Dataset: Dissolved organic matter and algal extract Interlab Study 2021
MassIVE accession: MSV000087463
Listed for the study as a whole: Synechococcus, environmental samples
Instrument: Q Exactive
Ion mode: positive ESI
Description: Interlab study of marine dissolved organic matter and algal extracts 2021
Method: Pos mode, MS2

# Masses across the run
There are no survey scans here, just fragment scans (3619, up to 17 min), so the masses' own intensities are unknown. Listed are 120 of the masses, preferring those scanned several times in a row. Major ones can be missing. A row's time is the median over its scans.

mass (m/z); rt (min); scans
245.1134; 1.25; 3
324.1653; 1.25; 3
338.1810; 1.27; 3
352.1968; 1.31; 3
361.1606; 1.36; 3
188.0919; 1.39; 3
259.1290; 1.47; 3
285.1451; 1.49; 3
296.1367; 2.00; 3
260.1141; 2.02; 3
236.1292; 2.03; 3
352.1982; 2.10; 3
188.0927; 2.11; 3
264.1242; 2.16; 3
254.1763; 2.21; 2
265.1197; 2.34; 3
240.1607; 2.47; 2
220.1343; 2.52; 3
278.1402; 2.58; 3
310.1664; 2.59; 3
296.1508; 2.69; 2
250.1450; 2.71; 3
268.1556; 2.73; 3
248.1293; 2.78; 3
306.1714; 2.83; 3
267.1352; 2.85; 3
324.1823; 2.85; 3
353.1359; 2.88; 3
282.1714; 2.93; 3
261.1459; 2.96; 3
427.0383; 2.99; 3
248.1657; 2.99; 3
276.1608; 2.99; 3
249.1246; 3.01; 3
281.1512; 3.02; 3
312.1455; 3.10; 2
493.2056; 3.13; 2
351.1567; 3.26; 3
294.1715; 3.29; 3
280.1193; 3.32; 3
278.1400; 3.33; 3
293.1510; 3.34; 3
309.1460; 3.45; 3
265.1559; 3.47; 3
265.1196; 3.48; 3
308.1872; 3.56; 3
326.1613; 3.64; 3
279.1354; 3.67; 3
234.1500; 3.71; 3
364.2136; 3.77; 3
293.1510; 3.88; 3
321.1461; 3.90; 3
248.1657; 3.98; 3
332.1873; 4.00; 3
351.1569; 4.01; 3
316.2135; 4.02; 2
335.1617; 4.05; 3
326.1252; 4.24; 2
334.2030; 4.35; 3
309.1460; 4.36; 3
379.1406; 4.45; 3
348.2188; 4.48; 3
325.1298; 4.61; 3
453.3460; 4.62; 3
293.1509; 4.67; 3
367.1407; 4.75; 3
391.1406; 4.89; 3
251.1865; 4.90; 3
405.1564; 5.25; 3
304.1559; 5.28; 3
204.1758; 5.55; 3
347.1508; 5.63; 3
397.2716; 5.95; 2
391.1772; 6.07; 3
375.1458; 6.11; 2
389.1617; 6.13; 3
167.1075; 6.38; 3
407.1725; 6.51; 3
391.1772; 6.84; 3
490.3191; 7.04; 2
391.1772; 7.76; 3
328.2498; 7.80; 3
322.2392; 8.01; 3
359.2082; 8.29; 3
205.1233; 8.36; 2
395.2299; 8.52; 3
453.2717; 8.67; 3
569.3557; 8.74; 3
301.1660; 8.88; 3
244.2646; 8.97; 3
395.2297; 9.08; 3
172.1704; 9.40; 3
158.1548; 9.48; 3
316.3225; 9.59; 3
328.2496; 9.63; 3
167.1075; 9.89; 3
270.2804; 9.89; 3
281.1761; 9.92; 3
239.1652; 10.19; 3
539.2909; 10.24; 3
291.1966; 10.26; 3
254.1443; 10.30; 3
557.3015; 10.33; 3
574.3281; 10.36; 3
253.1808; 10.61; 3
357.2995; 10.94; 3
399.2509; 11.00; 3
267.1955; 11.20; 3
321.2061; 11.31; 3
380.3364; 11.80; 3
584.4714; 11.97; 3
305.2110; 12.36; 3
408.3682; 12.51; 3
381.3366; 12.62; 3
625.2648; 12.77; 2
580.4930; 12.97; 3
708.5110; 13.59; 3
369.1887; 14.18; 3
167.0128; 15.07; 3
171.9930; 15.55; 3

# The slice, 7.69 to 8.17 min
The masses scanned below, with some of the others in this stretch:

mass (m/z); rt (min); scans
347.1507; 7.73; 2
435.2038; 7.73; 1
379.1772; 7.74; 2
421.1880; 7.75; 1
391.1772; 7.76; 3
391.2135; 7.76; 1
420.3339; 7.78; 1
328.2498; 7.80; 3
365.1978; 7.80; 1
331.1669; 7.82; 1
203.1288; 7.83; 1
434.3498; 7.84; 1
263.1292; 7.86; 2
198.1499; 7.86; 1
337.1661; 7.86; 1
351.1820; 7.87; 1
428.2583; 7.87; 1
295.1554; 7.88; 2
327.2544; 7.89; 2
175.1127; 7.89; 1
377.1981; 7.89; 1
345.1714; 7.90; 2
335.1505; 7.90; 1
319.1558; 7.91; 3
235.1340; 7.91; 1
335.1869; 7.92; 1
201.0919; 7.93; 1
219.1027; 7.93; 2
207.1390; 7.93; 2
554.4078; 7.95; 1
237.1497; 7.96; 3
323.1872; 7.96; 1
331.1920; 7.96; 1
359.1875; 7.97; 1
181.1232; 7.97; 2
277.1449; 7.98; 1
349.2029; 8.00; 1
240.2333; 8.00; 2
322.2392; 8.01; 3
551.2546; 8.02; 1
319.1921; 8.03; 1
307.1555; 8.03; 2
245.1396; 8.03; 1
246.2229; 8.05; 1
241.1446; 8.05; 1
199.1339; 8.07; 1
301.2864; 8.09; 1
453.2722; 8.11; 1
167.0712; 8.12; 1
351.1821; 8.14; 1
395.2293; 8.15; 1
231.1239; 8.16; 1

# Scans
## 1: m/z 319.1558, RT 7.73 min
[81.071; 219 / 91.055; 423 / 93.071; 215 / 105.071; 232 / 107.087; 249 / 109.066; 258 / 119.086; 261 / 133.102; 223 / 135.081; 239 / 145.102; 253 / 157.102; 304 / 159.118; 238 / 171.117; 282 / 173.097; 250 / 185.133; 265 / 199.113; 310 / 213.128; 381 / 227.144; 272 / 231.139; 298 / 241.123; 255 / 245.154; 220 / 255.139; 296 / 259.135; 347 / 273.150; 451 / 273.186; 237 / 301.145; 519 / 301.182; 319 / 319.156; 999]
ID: The ion is C18H23O5+. Estimated probability 1.00.

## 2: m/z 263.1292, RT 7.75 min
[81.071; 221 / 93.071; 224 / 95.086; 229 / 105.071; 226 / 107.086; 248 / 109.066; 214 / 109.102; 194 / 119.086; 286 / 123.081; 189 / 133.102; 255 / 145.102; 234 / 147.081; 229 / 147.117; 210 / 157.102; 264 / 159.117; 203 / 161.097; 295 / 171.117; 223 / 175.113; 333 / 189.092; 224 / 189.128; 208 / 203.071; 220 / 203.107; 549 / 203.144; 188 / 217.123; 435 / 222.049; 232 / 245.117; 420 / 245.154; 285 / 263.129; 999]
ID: The ion is C15H19O4+. Estimated probability 1.00.

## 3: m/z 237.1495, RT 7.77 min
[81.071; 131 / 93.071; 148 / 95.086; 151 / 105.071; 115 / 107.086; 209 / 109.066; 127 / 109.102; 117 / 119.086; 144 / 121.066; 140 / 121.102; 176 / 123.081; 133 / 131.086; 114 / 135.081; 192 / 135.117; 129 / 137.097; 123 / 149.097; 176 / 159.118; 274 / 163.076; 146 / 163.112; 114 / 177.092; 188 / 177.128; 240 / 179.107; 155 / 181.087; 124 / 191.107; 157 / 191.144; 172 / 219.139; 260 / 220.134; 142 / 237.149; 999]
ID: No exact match. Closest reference: Walleminone, C=C1CC(O)C(O)C(C)C(=O)CC2C1CC2(C)C ([M+H-H2O]+ 235.1693), shifted by +1.9793 (+O -CH2). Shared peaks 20, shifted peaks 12. Ion formula C14H21O3+. Treat the relationship as a lead only.

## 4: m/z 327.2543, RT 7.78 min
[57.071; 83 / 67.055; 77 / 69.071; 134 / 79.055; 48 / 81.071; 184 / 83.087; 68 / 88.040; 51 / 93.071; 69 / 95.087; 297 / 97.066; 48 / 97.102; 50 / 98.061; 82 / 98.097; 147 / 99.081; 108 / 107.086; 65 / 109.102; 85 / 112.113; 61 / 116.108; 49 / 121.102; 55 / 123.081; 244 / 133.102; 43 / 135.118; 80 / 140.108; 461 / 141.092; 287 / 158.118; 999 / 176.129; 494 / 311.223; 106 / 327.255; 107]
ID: The ion is C19H35O4+. Some main peaks are unassigned, so the spectrum may be mixed.

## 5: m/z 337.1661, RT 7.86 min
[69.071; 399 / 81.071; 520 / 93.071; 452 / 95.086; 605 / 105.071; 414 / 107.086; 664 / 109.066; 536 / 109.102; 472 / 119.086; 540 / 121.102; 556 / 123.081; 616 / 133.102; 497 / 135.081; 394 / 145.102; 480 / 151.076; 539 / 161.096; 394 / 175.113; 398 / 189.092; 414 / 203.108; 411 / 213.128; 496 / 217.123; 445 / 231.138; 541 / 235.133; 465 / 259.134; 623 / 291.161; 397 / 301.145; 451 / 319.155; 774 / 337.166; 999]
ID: The ion is C18H25O6+. Estimated probability 0.94.

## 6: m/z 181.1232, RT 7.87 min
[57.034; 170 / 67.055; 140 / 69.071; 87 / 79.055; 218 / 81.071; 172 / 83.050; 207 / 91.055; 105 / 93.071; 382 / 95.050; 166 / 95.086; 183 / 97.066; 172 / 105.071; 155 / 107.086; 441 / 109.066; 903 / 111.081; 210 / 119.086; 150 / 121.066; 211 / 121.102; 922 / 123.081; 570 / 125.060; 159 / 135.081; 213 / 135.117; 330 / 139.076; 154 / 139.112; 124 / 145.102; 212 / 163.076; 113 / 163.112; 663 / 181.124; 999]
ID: The ion is C11H17O2+. Estimated probability 1.00.

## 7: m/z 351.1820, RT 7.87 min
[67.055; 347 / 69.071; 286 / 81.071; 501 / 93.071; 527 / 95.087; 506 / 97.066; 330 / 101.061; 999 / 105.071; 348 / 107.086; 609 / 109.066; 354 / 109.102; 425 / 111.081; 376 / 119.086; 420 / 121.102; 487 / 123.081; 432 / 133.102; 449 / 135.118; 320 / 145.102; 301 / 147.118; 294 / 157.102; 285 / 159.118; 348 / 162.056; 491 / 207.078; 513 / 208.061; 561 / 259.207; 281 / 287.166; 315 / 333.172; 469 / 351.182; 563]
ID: Best ion formula, uncertain: C19H27O6+. Estimated probability 0.72.

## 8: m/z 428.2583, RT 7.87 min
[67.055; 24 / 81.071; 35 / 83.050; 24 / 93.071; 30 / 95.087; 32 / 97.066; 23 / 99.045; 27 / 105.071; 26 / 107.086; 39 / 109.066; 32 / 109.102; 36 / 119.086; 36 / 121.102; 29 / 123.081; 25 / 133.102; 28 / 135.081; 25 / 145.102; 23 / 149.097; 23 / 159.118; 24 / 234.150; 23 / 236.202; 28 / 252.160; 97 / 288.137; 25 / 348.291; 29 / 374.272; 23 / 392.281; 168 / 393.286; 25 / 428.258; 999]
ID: Neutral losses: HCl to 392.281, HPO3 to 348.291. Fragments with one fitting formula: 119.086 C9H11+, 109.102 C8H13+, 107.086 C8H11+, 95.087 C7H11+, 81.071 C6H9+.

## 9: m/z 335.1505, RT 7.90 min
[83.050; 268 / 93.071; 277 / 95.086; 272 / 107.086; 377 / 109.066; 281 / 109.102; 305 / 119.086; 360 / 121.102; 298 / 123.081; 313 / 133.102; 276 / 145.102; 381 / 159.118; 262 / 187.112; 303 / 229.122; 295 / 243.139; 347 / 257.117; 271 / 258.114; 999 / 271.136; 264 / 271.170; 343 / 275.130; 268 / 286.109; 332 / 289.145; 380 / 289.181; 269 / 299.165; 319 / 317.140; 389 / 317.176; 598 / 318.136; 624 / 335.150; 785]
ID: The ion is C18H23O6+. This scan alone may not settle the call. Estimated probability 0.97.

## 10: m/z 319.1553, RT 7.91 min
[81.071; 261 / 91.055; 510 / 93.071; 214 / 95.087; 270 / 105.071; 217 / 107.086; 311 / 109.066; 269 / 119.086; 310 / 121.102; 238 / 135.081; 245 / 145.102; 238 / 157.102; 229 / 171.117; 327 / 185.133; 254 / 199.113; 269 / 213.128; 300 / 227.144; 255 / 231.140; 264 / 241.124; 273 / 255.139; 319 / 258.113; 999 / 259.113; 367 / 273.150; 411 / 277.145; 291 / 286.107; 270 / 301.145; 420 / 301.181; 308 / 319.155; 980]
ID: Ion C18H23O5+, likely [M+H]+ of C18H22O5; structure open. Estimated probability 0.86.

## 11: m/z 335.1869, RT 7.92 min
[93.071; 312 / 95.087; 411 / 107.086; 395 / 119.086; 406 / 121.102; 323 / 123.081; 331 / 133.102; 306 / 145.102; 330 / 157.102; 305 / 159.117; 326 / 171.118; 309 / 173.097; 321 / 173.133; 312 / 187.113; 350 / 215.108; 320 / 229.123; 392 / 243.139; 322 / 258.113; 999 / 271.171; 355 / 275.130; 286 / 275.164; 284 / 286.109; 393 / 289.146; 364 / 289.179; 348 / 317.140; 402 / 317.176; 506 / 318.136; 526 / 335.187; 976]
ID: The ion is C19H27O5+. Estimated probability 0.99.

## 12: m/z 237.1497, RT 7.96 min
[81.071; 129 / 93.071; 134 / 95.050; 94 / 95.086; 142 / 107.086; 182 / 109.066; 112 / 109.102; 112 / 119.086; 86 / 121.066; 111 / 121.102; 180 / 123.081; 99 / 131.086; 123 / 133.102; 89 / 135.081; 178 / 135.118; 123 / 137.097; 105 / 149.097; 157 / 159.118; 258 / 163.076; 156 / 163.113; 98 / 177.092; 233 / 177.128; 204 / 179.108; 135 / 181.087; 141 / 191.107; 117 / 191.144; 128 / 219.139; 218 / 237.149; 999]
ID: Level 3: related to the [M+H-H2O]+ ion of Walleminone, C=C1CC(O)C(O)C(C)C(=O)CC2C1CC2(C)C, with +O -CH2 (+1.9793 Da). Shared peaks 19, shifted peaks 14. Ion formula C14H21O3+. The formula is firmer than the structure.

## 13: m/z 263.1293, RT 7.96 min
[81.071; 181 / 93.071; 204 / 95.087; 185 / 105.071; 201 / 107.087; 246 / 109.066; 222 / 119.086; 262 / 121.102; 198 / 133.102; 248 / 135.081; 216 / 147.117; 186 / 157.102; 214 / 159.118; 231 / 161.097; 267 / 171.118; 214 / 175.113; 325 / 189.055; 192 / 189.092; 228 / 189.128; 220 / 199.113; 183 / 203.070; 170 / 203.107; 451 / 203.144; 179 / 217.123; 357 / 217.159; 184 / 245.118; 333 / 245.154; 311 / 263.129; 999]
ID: The ion is C15H19O4+. Estimated probability 1.00.

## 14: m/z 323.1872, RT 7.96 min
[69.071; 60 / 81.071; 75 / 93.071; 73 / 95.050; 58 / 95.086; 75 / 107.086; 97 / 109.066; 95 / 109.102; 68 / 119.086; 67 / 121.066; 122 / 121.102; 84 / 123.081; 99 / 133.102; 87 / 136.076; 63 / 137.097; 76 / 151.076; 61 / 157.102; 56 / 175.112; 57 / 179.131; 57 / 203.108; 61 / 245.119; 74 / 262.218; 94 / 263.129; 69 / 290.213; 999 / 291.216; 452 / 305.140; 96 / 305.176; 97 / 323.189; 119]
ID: The ion is C18H27O5+. Another ion of the same compound would help confirm this.

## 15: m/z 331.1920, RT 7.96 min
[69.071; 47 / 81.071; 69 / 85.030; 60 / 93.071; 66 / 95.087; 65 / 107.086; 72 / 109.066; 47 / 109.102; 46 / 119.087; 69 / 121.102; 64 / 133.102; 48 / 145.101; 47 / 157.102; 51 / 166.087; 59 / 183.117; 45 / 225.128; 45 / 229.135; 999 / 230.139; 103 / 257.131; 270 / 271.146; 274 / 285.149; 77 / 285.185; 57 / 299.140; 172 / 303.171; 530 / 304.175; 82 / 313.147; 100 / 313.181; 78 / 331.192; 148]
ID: Best ion formula, uncertain: C20H27O4+. Some main peaks are unassigned, so the spectrum may be mixed.

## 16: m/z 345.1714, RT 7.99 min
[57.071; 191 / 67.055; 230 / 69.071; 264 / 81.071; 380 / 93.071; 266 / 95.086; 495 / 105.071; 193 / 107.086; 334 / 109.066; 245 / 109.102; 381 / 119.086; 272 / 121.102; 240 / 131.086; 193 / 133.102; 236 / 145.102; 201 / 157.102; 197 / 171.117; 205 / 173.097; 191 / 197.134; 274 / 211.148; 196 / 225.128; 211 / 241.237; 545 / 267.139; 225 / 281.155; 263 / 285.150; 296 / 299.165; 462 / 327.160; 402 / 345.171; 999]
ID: Ion C20H25O5+, likely [M+H]+ of C20H24O5; structure open. Estimated probability 0.83.

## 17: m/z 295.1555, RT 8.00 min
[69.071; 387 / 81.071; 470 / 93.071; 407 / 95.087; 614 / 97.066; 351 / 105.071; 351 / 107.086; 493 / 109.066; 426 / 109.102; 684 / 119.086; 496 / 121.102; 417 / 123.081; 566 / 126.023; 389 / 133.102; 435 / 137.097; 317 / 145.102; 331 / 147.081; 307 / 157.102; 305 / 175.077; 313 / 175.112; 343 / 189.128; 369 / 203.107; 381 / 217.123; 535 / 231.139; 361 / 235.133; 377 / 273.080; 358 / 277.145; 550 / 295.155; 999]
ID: The ion is C16H23O5+. Another ion of the same compound would help confirm this. Estimated probability 0.98.

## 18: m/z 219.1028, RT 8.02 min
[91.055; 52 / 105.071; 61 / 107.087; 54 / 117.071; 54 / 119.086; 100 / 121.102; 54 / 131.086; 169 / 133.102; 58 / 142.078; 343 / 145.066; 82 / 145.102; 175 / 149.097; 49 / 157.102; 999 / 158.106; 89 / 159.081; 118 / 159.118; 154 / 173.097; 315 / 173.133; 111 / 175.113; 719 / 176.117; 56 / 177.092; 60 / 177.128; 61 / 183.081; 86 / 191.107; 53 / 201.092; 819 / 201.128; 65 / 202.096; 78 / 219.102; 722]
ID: The ion is C13H15O3+. Estimated probability 1.00.

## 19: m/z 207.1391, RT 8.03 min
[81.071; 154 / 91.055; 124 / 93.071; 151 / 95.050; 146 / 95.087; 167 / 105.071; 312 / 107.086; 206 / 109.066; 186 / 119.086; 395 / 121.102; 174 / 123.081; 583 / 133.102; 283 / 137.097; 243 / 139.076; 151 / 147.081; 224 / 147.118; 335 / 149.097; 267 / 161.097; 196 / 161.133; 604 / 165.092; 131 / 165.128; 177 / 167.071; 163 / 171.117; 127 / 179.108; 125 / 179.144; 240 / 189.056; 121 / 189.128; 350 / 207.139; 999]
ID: The ion is C13H19O2+. Estimated probability 1.00.

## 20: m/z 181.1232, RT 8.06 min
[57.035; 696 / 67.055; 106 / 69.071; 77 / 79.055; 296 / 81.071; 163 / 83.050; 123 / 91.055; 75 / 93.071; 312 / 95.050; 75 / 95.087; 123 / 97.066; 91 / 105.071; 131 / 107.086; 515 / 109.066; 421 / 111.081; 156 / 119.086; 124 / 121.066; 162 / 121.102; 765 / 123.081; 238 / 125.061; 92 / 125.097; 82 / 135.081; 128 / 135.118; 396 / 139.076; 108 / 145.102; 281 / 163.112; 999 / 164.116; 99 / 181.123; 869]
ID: Level 3: C11H16O2 | [M+H]+ | Dihydroactinidiolide or isomer | CC1(C)CCCC2(C)OC(=O)C=C12. Compound class: Benzofurans.

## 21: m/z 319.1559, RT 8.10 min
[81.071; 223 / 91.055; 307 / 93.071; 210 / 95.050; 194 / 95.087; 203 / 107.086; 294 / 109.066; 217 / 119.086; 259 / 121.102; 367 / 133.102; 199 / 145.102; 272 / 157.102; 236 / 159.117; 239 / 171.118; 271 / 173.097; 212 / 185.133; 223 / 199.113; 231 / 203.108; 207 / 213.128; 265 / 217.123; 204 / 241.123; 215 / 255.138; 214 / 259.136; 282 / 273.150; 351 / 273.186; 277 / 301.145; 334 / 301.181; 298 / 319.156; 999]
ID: The ion is C18H23O5+. Estimated probability 0.99.

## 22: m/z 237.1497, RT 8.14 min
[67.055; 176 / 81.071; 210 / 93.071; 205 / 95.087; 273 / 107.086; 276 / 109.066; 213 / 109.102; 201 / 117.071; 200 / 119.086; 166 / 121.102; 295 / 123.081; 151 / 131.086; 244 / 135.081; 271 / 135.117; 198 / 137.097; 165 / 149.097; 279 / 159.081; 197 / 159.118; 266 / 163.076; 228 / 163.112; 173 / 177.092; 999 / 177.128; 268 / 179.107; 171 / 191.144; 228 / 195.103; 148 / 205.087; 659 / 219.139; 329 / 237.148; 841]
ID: The ion is C14H21O3+. Estimated probability 1.00.

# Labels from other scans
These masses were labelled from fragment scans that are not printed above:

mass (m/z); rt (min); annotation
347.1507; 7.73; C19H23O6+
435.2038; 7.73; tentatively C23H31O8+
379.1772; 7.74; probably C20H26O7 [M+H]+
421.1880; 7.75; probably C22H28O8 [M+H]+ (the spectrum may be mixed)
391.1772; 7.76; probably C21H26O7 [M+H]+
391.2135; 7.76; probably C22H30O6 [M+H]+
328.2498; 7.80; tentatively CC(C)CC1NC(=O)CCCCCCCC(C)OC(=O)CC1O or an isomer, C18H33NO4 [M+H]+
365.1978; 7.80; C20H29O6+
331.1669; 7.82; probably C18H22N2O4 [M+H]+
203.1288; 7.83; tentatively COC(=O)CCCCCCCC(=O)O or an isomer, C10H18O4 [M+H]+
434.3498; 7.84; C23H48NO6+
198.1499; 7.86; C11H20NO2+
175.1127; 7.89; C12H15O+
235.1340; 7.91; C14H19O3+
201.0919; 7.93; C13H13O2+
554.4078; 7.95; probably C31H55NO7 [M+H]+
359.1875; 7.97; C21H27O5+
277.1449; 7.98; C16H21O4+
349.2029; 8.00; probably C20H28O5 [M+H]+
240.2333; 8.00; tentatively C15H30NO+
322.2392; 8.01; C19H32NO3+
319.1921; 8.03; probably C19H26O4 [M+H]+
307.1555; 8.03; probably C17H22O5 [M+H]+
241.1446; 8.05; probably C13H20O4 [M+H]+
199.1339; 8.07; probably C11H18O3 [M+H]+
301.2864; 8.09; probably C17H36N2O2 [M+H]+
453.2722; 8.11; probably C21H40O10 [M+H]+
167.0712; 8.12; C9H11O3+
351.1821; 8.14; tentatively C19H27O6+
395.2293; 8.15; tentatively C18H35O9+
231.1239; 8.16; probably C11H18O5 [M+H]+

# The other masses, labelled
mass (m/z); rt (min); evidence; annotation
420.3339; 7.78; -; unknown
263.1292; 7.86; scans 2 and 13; C15H19O4+
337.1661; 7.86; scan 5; C18H25O6+
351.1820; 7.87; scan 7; tentatively C19H27O6+
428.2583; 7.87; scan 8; unknown
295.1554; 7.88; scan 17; probably C16H23O5+
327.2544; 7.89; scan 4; probably C19H35O4+ (the spectrum may be mixed)
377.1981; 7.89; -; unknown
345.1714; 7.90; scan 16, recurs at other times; probably C20H24O5 [M+H]+ (perhaps background, or a peak's tail)
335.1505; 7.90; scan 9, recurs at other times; probably C18H23O6+ (perhaps background, or a peak's tail)
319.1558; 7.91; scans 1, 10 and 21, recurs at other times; probably C18H22O5 [M+H]+ (perhaps background, or a peak's tail)
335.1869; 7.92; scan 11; C19H27O5+
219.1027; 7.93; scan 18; C13H15O3+
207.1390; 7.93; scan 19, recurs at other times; C13H19O2+ (perhaps background, or a peak's tail)
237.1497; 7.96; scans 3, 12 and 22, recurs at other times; C14H21O3+ (perhaps background, or a peak's tail)
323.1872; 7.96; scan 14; probably C18H27O5+
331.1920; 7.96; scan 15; tentatively C20H27O4+ (the spectrum may be mixed)
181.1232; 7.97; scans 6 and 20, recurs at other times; tentatively Dihydroactinidiolide or an isomer, C11H16O2 [M+H]+ (perhaps background, or a peak's tail)
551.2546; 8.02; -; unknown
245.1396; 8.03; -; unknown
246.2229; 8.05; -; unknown